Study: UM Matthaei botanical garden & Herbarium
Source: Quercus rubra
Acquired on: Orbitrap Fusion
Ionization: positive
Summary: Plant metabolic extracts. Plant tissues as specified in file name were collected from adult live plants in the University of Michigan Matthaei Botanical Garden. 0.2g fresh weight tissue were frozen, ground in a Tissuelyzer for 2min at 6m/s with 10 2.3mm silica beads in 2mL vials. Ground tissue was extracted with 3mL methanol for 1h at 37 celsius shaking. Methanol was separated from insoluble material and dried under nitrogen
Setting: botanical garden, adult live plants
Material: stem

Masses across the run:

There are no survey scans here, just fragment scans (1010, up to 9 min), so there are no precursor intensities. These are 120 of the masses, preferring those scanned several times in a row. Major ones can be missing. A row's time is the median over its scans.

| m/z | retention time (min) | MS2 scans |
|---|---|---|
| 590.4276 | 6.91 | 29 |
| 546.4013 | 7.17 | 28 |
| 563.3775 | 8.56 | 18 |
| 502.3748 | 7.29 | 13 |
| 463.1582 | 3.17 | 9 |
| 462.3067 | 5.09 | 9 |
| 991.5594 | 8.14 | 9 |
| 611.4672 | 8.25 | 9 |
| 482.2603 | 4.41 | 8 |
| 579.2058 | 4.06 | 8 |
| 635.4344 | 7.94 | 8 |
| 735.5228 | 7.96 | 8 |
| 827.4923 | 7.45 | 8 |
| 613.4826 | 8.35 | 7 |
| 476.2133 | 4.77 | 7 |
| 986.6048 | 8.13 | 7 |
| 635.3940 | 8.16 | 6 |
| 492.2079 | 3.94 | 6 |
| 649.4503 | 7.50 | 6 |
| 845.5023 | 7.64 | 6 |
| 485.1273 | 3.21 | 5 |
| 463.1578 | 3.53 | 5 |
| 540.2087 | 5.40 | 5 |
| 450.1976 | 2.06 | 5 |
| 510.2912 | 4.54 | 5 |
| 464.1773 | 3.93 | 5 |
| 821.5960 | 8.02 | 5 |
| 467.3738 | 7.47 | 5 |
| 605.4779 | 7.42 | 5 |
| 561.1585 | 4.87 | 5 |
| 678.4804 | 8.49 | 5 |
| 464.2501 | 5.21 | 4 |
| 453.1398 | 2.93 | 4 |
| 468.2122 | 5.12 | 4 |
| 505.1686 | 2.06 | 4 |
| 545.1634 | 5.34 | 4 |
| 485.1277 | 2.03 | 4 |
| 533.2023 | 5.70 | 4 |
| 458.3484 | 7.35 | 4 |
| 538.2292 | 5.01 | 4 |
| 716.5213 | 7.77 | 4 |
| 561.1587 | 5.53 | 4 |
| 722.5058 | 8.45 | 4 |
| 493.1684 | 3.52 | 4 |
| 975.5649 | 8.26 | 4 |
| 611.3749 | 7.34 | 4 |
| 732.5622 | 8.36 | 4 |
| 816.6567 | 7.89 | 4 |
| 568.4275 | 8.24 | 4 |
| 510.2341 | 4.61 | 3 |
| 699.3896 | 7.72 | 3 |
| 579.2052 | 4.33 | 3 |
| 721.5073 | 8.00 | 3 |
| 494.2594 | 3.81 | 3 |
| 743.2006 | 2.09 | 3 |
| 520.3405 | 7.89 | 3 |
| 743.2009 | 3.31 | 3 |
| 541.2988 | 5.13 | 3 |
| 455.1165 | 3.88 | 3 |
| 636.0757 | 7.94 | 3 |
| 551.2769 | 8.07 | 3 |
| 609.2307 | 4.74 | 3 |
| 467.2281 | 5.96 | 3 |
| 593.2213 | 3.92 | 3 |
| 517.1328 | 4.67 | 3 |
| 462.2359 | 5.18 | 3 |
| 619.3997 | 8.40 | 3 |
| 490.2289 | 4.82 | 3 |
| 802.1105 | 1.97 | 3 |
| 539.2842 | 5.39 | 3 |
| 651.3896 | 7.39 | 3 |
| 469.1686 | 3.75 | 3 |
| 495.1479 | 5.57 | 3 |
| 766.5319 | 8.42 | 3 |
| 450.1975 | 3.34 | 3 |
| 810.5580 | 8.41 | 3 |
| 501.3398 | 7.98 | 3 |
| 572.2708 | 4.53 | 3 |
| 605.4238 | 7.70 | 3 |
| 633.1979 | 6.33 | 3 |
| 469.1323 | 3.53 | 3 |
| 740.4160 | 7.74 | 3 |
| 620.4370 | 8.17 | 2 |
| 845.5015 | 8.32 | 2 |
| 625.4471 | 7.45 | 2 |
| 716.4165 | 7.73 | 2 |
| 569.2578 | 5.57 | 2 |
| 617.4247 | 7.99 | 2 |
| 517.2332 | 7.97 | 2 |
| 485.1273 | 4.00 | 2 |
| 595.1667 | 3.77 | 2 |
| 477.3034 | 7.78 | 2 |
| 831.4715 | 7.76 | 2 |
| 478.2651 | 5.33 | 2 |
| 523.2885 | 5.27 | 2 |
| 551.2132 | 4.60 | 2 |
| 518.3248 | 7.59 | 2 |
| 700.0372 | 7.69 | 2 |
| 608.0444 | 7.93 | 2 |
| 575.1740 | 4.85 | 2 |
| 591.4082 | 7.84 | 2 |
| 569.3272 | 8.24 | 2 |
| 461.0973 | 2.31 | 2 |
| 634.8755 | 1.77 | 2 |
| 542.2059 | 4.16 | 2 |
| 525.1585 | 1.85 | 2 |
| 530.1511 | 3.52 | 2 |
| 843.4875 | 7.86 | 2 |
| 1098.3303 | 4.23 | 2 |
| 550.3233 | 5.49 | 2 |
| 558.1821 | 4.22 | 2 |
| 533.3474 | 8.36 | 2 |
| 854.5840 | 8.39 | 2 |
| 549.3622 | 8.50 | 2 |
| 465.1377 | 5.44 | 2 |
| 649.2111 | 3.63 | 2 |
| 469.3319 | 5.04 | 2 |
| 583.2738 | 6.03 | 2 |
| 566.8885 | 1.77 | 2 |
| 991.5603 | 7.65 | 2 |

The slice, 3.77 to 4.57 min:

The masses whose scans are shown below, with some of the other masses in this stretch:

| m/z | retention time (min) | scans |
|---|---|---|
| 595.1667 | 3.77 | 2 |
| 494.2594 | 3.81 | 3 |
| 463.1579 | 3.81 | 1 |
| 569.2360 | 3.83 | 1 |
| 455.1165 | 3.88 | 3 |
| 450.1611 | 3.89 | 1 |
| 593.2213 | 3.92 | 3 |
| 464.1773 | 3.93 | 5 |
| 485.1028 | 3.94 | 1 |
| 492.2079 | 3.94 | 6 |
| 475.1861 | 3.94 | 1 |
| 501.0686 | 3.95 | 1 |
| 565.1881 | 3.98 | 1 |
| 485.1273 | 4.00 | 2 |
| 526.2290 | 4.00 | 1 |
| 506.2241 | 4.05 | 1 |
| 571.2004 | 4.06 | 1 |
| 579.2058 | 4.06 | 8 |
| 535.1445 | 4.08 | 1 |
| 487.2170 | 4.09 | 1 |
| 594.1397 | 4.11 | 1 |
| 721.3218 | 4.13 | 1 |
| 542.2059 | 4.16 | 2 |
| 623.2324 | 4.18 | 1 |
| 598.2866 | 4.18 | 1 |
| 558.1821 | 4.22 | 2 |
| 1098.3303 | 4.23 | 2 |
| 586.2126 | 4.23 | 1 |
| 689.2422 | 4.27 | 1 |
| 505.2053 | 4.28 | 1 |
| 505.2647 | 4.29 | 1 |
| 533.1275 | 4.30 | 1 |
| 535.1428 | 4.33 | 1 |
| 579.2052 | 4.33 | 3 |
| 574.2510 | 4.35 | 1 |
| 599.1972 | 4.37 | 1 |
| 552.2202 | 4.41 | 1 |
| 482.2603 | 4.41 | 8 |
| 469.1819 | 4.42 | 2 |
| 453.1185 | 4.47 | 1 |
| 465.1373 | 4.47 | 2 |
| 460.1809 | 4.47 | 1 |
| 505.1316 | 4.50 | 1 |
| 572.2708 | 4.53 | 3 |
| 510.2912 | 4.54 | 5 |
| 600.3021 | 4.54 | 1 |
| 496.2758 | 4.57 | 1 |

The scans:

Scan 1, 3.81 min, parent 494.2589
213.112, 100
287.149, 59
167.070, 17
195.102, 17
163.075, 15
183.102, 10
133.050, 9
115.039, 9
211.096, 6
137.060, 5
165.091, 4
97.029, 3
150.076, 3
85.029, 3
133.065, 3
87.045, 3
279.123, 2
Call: Likely formula C22H36O11 ([M+NH4]+, ion C22H40NO11+). Confidence 0.74.

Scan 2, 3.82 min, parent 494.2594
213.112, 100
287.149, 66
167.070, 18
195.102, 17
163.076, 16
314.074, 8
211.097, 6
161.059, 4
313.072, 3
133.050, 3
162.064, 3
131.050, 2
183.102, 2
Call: Likely formula C22H36O11 ([M+NH4]+, ion C22H40NO11+). Confidence 0.75.

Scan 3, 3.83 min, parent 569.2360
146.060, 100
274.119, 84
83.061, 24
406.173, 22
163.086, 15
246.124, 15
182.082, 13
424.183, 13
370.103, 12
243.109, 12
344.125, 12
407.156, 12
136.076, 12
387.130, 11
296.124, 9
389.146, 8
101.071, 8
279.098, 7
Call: Ion formula probably C27H33N6O8+. Confidence 0.74.

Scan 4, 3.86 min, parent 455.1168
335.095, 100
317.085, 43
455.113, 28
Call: Likely formula C18H24O12 ([M+Na]+, ion C18H24NaO12+). Confidence 0.99. Class: Organooxygen compounds.
Possible structures for C18H24O12 [M+Na]+ (probability): O=C(OC1OC(COC2OCC(O)C(O)C2O)C(O)C(O)C1O)c1ccccc1O (in silico): 14% | O=C(O)c1ccccc1OC1OC(COC2OCC(O)C(O)C2O)C(O)C(O)C1O (in silico): 6% | something else: 80%

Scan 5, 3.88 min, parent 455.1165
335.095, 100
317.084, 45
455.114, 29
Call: Likely formula C18H24O12 ([M+Na]+, ion C18H24NaO12+). Confidence 0.99. Class: Organooxygen compounds.
Possible structures for C18H24O12 [M+Na]+ (probability): O=C(OC1OC(COC2OCC(O)C(O)C2O)C(O)C(O)C1O)c1ccccc1O (in silico): 14% | O=C(O)c1ccccc1OC1OC(COC2OCC(O)C(O)C2O)C(O)C(O)C1O (in silico): 6% | something else: 80%

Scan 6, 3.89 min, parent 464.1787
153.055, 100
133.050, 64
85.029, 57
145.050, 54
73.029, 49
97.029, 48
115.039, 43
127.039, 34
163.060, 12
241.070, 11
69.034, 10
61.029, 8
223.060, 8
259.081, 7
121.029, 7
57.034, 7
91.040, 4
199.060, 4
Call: Gaultherin, C19H26O12, [M+NH4]+, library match (level 2). SMILES COC(=O)c1ccccc1OC1OC(COC2OCC(O)C(O)C2O)C(O)C(O)C1O Regioisomers cannot be ruled out by MS2. (Organic oxygen compounds / Organooxygen compounds)

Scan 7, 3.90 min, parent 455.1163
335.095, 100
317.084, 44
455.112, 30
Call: Likely formula C18H24O12 ([M+Na]+, ion C18H24NaO12+). Confidence 0.99. Class: Organooxygen compounds.
Possible structures for C18H24O12 [M+Na]+ (probability): O=C(OC1OC(COC2OCC(O)C(O)C2O)C(O)C(O)C1O)c1ccccc1O (in silico): 14% | O=C(O)c1ccccc1OC1OC(COC2OCC(O)C(O)C2O)C(O)C(O)C1O (in silico): 6% | something else: 80%

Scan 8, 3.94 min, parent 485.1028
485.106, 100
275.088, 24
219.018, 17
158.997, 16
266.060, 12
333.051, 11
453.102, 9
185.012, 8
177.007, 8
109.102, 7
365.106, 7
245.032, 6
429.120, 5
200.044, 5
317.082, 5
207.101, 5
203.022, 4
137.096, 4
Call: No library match. Formula: undetermined. Fragments with one fitting formula: 109.102 C8H13+.

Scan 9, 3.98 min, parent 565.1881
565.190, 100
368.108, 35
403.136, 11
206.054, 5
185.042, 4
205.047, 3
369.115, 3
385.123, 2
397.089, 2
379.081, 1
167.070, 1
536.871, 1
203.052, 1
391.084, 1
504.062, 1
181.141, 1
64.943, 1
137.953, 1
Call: Likely formula C25H34O13 ([M+Na]+, ion C25H34NaO13+). Confidence 0.97.
Possible structures for C25H34O13 [M+Na]+ (probability): COc1cc(C(O)C(CO)Oc2c(O)cc(CCCO)cc2OC2OC(CO)C(O)C(O)C2O)ccc1O: 13% | something else: 87%

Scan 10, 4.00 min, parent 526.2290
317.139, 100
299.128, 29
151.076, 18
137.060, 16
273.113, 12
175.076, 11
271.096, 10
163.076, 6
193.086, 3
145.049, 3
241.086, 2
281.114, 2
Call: Tentatively 4,7'-Epoxy-3'-methoxy-4',5,9,9'-lignanetetrol 9'-glucoside, COc1cc(C2Oc3c(O)cc(CCCO)cc3C2COC2OC(CO)C(O)C(O)C2O)ccc1O or a related isomer (C25H32O11, [M+NH4]+). Confidence 0.52. Class: 2-arylbenzofuran flavonoids.
Possible structures for C25H32O11 [M+NH4]+ (probability): 4,7'-Epoxy-3'-methoxy-4',5,9,9'-lignanetetrol 9'-glucoside, COc1cc(C2Oc3c(O)cc(CCCO)cc3C2COC2OC(CO)C(O)C(O)C2O)ccc1O: 28% | Massonianoside D, COc1cc(C2Oc3c(O)cc(CCCO)cc3C2CO)ccc1OC1OC(CO)C(O)C(O)C1O: 4% | something else: 68%

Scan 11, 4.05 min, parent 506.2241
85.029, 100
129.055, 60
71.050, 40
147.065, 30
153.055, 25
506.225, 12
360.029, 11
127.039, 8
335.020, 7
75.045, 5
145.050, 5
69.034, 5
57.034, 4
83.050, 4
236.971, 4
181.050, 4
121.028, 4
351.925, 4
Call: Tentatively C=CCc1cc(OC)c(O)c(OC2OC(COC3OC(C)C(O)C(O)C3O)C(O)C(O)C2O)c1 or a related isomer (C22H32O12, [M+NH4]+). Confidence 0.51. Class: Organooxygen compounds.
Possible structures for C22H32O12 [M+NH4]+ (probability): C=CCc1cc(OC)c(O)c(OC2OC(COC3OC(C)C(O)C(O)C3O)C(O)C(O)C2O)c1: 22% | COc1cc(C=CCO)ccc1OC1OC(COC2OC(C)C(O)C(O)C2O)C(O)C(O)C1O: 3% | something else: 75%

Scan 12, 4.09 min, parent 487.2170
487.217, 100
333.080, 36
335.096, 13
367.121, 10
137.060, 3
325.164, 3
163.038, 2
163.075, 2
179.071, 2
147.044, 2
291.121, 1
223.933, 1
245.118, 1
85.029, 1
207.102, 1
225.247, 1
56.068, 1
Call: Likely formula C21H36O11 ([M+Na]+, ion C21H36NaO11+). Confidence 0.95. Class: Fatty Acyls.
Possible structures for C21H36O11 [M+Na]+ (probability): C=CC(C)(CCC=C(C)CO)OC1OC(COC2OCC(O)C(O)C2O)C(O)C(O)C1O: 10% | C=CC(C)(CCC=C(C)CO)OC1OC(COC2OCC(O)(CO)C2O)C(O)C(O)C1O: 5% | something else: 85%

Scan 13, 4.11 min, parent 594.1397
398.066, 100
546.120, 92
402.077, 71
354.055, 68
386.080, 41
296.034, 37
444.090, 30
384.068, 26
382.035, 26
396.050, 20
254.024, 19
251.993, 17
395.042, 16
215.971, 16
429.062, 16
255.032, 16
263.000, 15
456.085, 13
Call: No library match. Tentative formulas, best first: C33H24NO10+ 0.47; C25H28N3O12S+ 0.09.

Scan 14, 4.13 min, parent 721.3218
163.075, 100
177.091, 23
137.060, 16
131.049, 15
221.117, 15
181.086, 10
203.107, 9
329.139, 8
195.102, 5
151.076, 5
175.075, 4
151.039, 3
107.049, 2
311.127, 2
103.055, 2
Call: Composition C40H49O12+; not identified further. Confidence 0.96.
Possible structures (probability): Dihydrodehydrodiconiferyl alcohol, COc1cc(C2Oc3c(OC)cc(CCCO)cc3C2CO)ccc1O as [2M+H]+: 12% | COc1cc(CC(CO)C(COCC2C(c3ccc(O)c(OC)c3)OC(c3ccc(O)c(OC)c3)C2CO)Cc2ccc(O)c(OC)c2)ccc1O as [M+H]+: 8% | something else: 80%

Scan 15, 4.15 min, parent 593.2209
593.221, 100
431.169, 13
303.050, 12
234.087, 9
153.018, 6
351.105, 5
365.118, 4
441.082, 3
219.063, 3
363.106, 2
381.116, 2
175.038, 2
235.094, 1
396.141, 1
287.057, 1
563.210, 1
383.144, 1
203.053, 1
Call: Tentatively COc1cc(C(O)C(CO)Oc2c(OC)cc(CCCO)cc2OC)ccc1OC1OC(CO)C(O)C(O)C1O or a related isomer (C27H38O13, [M+Na]+). Confidence 0.51. Class: Lignan glycosides.
Possible structures for C27H38O13 [M+Na]+ (probability): COc1cc(C(O)C(CO)Oc2c(OC)cc(CCCO)cc2OC)ccc1OC1OC(CO)C(O)C(O)C1O: 21% | COc1cc(C(O)C(COC2OC(CO)C(O)C(O)C2O)Oc2c(OC)cc(CCCO)cc2OC)ccc1O (in silico): 5% | something else: 74%

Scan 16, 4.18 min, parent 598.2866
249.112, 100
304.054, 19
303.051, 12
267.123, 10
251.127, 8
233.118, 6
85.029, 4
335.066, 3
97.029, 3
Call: Likely formula C29H40O12 ([M+NH4]+, ion C29H44NO12+). Confidence 0.97. Class: Lignan glycosides.

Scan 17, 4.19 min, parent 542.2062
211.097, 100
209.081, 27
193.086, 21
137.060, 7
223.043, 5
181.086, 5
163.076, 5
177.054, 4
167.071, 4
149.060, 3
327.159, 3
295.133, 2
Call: Ion formula probably C25H36NO10S+. Confidence 0.83.

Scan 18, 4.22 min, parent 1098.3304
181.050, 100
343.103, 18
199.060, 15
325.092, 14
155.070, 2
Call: Tentatively COc1cc(C(=O)OCC2OC(OC(=O)c3cc(OC)c(O)c(OC)c3)C(O)C(O)C2O)cc(OC)c1O or a related isomer (C24H28O14, [2M+NH4]+). Confidence 0.51. Class: Tannins. Another ion of the same compound would help confirm this.

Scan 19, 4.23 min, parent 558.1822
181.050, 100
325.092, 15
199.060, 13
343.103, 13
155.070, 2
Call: Appears at about the same time as scan 18, and together they fit one molecule, C24H28O14, as [2M+NH4]+ there and [M+NH4]+ here. Tentatively COc1cc(C(=O)OCC2OC(OC(=O)c3cc(OC)c(O)c(OC)c3)C(O)C(O)C2O)cc(OC)c1O or a related isomer (C24H28O14, [M+NH4]+). Confidence 0.52. Class: Tannins.

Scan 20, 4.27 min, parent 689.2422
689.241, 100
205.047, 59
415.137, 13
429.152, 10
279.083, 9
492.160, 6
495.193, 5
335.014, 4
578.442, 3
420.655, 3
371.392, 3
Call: Likely formula C32H42O15 ([M+Na]+, ion C32H42NaO15+). Confidence 0.80.
Possible structures for C32H42O15 [M+Na]+ (probability): COc1cc(C(O)C(CO)Oc2c(OC)cc(C(O)C(CO)Oc3c(OC)cc(C(O)C(O)CO)cc3OC)cc2OC)ccc1O (in silico): 13% | something else: 87%

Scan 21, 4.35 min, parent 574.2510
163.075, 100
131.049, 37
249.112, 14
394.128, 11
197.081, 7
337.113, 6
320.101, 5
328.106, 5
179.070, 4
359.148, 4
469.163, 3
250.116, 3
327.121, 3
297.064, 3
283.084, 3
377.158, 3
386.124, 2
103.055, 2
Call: Likely formula C26H36O13 ([M+NH4]+, ion C26H40NO13+). Another ion of the same compound would help confirm this. Confidence 0.90.

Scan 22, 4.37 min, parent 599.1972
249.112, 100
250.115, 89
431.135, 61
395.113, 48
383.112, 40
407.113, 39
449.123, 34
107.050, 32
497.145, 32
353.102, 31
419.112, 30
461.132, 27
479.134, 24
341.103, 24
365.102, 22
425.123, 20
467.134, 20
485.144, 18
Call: [M+H]+ of C27H34O15; probably Phloretin + C-Hex, C-Hex, O=C(CCc1ccc(O)cc1)c1c(O)c(C2OC(CO)C(O)C(O)C2O)c(O)c(C2OC(CO)C(O)C(O)C2O)c1O or a near isomer. Confidence 0.84. Class: Linear 1,3-diarylpropanoids.
Possible structures for C27H34O15 [M+H]+ (probability): Phloretin + C-Hex, C-Hex, O=C(CCc1ccc(O)cc1)c1c(O)c(C2OC(CO)C(O)C(O)C2O)c(O)c(C2OC(CO)C(O)C(O)C2O)c1O: 41% | something else: 59%

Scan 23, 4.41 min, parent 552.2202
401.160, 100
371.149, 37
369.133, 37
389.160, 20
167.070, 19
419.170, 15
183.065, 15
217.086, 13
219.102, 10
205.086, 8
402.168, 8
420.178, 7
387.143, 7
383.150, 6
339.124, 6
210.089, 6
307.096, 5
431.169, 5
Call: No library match. Tentative formulas, best first: C23H39NO12P+ 0.45.

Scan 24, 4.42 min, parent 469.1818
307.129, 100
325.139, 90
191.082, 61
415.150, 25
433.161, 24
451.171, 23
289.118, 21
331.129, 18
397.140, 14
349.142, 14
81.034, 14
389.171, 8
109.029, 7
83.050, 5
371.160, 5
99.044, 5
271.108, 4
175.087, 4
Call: Ion formula probably C21H29N2O10+. Confidence 0.85.

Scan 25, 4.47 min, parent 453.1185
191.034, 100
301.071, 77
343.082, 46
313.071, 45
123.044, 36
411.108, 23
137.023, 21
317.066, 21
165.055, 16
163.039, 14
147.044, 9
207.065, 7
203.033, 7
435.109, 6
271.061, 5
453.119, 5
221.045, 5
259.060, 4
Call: [M+H]+ of C24H20O9; best candidate, uncertain: Cinchonain-Ib, O=C1CC(c2ccc(O)c(O)c2)c2c(cc(O)c3c2OC(c2ccc(O)c(O)c2)C(O)C3)O1. Confidence 0.67. Class: Flavonoids.
Possible structures for C24H20O9 [M+H]+ (probability): Cinchonain-Ib, O=C1CC(c2ccc(O)c(O)c2)c2c(cc(O)c3c2OC(c2ccc(O)c(O)c2)C(O)C3)O1: 67% | cinchonain Id, O=C1CC(c2ccc(O)c(O)c2)c2c(O)cc3c(c2O1)CC(O)C(c1ccc(O)c(O)c1)O3: 5% | O=C1CC(c2ccc(O)c(O)c2)c2c(cc3c(c2O)CC(O)C(c2ccc(O)c(O)c2)O3)O1: 4% | something else: 24%

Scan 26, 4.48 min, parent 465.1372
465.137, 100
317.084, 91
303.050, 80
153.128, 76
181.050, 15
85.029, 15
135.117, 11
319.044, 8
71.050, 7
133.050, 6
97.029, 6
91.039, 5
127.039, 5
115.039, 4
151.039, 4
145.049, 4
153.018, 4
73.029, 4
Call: Likely formula C20H26O11 ([M+Na]+, ion C20H26NaO11+). A better scan would help confirm this. Confidence 0.72.
Possible structures for C20H26O11 [M+Na]+ (probability): O=C(C=Cc1ccccc1)OC1OC(COC2OCC(O)C(O)C2O)C(O)C(O)C1O: 12% | 1-O-E-Cinnamoyl-(6-arabinosylglucose), O=C(C=Cc1ccccc1)OC1OC(COC2OC(CO)C(O)C2O)C(O)C(O)C1O: 4% | something else: 84%

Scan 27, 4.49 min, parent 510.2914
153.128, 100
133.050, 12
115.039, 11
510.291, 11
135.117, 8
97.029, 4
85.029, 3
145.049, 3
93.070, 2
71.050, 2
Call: Ion formula probably C23H44NO11+. Confidence 0.61.

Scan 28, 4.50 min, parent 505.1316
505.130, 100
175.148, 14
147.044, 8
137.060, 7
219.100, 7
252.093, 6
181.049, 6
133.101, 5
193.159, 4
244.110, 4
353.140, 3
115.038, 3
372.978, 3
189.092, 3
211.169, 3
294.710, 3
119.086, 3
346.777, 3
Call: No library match. Tentative formulas, best first: C22H26NaO12+ 0.80. The first would be C22H26O12 as [M+Na]+. Fragments with one fitting formula: 133.101 C10H13+, 119.086 C9H11+, 115.038 C5H7O3+.

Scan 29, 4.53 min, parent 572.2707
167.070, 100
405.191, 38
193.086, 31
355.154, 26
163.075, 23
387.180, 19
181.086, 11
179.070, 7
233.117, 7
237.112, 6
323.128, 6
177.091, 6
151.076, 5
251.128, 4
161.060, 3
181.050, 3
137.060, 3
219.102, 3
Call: Tentatively Ssioriside, COc1cc(CC(CO)C(COC2OCC(O)C(O)C2O)Cc2cc(OC)c(O)c(OC)c2)cc(OC)c1O or a related isomer (C27H38O12, [M+NH4]+). Confidence 0.69. Class: Lignan glycosides.

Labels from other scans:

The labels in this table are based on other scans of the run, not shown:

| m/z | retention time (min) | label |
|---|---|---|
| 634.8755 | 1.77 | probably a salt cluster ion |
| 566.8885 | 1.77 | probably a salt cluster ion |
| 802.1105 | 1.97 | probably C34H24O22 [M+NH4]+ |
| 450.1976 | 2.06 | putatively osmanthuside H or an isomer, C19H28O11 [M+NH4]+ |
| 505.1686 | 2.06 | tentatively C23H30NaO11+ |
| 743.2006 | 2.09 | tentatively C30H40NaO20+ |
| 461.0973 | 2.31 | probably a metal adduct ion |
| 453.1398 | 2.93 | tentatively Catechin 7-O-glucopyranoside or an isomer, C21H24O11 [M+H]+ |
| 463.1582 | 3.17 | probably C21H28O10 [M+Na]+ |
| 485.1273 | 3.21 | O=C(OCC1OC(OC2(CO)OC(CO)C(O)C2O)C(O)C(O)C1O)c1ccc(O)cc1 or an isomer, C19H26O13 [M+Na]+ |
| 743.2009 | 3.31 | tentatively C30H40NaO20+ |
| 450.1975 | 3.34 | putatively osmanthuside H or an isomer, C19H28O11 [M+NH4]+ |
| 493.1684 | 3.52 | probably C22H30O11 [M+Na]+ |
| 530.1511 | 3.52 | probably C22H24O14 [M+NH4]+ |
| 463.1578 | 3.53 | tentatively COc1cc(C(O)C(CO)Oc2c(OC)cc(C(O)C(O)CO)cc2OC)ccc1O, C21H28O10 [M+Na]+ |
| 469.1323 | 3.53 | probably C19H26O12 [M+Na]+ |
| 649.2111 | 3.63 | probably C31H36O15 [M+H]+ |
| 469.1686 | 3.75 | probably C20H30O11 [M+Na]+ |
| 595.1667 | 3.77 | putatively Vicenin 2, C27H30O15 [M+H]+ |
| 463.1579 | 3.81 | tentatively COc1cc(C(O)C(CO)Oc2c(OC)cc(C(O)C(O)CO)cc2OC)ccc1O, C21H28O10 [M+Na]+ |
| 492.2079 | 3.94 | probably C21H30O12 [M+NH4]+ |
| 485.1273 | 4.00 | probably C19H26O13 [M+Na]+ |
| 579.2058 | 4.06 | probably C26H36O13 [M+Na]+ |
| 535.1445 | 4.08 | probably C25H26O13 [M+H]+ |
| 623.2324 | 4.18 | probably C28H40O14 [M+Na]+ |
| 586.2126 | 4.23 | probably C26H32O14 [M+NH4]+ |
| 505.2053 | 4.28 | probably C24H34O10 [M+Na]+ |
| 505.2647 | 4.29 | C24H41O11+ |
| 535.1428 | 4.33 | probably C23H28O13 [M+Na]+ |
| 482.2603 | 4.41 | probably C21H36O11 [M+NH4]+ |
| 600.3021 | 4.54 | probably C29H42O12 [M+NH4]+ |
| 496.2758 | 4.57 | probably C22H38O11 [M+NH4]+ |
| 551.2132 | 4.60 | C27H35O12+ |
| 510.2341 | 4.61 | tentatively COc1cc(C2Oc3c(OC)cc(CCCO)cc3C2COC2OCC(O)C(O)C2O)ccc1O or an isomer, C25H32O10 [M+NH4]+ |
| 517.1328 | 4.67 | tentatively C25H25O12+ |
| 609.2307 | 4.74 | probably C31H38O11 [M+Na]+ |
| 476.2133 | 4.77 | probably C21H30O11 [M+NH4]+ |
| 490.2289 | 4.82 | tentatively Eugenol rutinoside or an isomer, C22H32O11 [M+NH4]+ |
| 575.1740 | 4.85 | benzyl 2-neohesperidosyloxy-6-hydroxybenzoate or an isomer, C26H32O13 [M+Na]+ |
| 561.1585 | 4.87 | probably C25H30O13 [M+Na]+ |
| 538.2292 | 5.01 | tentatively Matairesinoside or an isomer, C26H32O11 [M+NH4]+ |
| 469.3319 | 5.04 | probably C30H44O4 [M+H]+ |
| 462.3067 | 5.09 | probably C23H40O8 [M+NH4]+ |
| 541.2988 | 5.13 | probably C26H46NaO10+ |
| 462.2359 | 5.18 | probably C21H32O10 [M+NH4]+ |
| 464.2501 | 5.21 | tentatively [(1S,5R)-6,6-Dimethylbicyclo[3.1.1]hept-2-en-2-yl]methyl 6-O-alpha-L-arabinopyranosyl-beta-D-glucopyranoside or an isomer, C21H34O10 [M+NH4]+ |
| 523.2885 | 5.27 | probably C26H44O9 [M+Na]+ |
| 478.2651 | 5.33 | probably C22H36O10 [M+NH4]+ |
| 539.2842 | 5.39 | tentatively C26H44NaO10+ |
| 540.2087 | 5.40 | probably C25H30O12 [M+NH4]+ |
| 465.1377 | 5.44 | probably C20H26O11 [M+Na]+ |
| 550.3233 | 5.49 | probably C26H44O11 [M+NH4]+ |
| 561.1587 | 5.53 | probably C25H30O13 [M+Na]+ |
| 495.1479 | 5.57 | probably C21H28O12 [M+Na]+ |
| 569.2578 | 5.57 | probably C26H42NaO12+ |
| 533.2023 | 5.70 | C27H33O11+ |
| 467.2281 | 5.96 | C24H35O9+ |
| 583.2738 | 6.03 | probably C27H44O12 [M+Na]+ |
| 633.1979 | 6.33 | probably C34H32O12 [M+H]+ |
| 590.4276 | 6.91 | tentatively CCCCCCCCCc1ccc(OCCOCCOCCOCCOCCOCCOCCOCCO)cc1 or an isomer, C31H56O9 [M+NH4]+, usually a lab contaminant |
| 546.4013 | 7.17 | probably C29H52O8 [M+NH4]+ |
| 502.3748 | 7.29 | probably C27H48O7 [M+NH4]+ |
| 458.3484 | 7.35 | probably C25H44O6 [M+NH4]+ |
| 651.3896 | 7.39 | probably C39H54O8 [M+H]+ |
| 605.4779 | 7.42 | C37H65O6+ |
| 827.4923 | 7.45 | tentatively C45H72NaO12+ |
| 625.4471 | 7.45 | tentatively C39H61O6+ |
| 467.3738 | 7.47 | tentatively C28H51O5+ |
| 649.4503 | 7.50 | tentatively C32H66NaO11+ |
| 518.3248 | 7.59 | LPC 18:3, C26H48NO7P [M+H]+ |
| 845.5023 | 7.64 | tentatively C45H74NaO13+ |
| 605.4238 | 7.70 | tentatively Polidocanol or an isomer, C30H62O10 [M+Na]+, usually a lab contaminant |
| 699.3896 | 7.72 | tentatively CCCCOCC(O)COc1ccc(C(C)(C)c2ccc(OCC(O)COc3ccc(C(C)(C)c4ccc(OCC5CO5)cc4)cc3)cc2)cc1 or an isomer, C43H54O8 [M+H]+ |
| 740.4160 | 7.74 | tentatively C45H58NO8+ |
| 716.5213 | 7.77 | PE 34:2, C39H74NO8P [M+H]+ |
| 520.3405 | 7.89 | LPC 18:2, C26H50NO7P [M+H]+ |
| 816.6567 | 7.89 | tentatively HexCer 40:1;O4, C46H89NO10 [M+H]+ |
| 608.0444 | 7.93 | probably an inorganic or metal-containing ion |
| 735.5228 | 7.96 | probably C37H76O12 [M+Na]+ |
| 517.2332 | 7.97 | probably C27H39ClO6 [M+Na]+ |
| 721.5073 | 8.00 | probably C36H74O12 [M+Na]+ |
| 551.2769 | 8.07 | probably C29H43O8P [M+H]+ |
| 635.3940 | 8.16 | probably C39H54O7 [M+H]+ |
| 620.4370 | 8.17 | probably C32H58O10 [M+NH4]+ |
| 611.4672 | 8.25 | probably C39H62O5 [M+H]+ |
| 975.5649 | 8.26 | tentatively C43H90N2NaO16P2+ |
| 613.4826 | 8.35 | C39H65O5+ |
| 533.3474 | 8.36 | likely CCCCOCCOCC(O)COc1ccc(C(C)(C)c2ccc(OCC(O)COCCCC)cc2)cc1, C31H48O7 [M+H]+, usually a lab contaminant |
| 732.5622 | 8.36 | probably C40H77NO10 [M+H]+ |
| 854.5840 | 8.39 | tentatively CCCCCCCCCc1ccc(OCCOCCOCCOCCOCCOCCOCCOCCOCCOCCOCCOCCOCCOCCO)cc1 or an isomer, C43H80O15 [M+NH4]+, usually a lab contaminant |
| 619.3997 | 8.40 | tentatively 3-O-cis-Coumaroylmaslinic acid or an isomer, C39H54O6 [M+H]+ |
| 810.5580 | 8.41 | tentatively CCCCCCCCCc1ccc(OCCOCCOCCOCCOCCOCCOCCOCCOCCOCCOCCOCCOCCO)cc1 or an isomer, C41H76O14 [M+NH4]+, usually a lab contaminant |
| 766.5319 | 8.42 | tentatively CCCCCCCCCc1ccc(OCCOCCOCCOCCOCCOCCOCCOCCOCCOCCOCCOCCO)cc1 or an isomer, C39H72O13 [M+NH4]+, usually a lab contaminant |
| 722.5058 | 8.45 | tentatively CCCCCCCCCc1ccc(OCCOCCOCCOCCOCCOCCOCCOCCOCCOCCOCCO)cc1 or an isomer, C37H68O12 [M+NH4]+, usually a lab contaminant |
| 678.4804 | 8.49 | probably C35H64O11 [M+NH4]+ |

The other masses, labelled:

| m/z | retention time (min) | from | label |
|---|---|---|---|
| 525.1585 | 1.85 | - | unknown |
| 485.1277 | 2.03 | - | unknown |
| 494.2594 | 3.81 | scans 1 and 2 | probably C22H36O11 [M+NH4]+ |
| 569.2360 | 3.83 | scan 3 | tentatively C27H33N6O8+ |
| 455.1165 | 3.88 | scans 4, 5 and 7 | probably C18H24O12 [M+Na]+ |
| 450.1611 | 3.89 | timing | probably [M+NH4]+ of the molecule that gives 455.1165 (C18H24O12) |
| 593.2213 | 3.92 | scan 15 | tentatively COc1cc(C(O)C(CO)Oc2c(OC)cc(CCCO)cc2OC)ccc1OC1OC(CO)C(O)C(O)C1O or an isomer, C27H38O13 [M+Na]+ |
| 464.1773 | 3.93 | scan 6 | putatively Gaultherin or an isomer, C19H26O12 [M+NH4]+ |
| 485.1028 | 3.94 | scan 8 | unknown |
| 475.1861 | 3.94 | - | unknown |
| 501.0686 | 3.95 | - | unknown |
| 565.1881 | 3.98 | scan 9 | probably C25H34O13 [M+Na]+ |
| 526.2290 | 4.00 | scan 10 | tentatively 4,7'-Epoxy-3'-methoxy-4',5,9,9'-lignanetetrol 9'-glucoside or an isomer, C25H32O11 [M+NH4]+ |
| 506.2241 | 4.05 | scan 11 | tentatively C=CCc1cc(OC)c(O)c(OC2OC(COC3OC(C)C(O)C(O)C3O)C(O)C(O)C2O)c1 or an isomer, C22H32O12 [M+NH4]+ |
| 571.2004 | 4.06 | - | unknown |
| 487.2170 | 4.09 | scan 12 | probably C21H36O11 [M+Na]+ |
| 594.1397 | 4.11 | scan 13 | unknown |
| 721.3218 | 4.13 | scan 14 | C40H49O12+ |
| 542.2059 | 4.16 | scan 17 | tentatively C25H36NO10S+ |
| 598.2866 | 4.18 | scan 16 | probably C29H40O12 [M+NH4]+ |
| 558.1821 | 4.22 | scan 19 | tentatively COc1cc(C(=O)OCC2OC(OC(=O)c3cc(OC)c(O)c(OC)c3)C(O)C(O)C2O)cc(OC)c1O or an isomer, C24H28O14 [M+NH4]+ |
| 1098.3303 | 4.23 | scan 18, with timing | probably [2M+NH4]+ of the molecule that gives 558.1821 (C24H28O14) |
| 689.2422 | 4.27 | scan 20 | probably C32H42O15 [M+Na]+ |
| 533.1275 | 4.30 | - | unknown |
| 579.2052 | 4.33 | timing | probably [M+Na]+ of the molecule that gives 574.2510 (C26H36O13) |
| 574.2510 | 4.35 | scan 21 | probably C26H36O13 [M+NH4]+ |
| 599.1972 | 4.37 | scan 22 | likely Phloretin + C-Hex, C-Hex or an isomer, C27H34O15 [M+H]+ |
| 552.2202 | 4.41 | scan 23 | unknown |
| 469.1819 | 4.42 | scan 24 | tentatively C21H29N2O10+ |
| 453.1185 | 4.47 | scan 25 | tentatively Cinchonain-Ib, C24H20O9 [M+H]+ |
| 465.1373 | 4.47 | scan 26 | probably C20H26O11 [M+Na]+ |
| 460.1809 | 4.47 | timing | probably [M+NH4]+ of the molecule that gives 465.1373 (C20H26O11) |
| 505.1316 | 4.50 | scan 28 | unknown |
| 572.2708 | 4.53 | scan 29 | tentatively Ssioriside or an isomer, C27H38O12 [M+NH4]+ |
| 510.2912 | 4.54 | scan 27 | tentatively C23H44NO11+ |
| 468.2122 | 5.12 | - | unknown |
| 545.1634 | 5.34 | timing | probably [M+Na]+ of the molecule that gives 540.2087 (C25H30O12) |
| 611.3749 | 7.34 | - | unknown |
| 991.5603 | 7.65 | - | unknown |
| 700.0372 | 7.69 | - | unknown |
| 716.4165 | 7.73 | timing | probably [M+NH4]+ of the molecule that gives 699.3896 (C43H54O8) |
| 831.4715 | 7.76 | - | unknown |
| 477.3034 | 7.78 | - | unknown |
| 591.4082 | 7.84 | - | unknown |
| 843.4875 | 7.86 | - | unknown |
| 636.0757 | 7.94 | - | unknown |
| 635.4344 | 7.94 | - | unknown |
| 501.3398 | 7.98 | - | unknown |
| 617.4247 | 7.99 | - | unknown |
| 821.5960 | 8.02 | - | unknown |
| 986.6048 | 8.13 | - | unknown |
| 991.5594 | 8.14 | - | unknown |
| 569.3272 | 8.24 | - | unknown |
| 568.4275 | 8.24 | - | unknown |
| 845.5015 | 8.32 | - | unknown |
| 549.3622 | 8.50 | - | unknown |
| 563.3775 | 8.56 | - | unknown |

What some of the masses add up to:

- At 3.88 min, 2 masses probably come from one molecule, C18H24O12: 455.1165 [M+Na]+ and 450.1611 [M+NH4]+.
- At 4.22 min, 2 masses probably come from one molecule, tentatively COc1cc(C(=O)OCC2OC(OC(=O)c3cc(OC)c(O)c(OC)c3)C(O)C(O)C2O)cc(OC)c1O or an isomer (C24H28O14): 558.1821 [M+NH4]+ and 1098.3303 [2M+NH4]+.
- At 4.35 min, 2 masses probably come from one molecule, C26H36O13: 574.2510 [M+NH4]+ and 579.2052 [M+Na]+.
- At 4.47 min, 2 masses probably come from one molecule, C20H26O11: 465.1373 [M+Na]+ and 460.1809 [M+NH4]+.
- At 5.40 min, 2 masses probably come from one molecule, C25H30O12: 540.2087 [M+NH4]+ and 545.1634 [M+Na]+.
- At 7.72 min, 2 masses probably come from one molecule, tentatively CCCCOCC(O)COc1ccc(C(C)(C)c2ccc(OCC(O)COc3ccc(C(C)(C)c4ccc(OCC5CO5)cc4)cc3)cc2)cc1 or an isomer (C43H54O8): 699.3896 [M+H]+ and 716.4165 [M+NH4]+.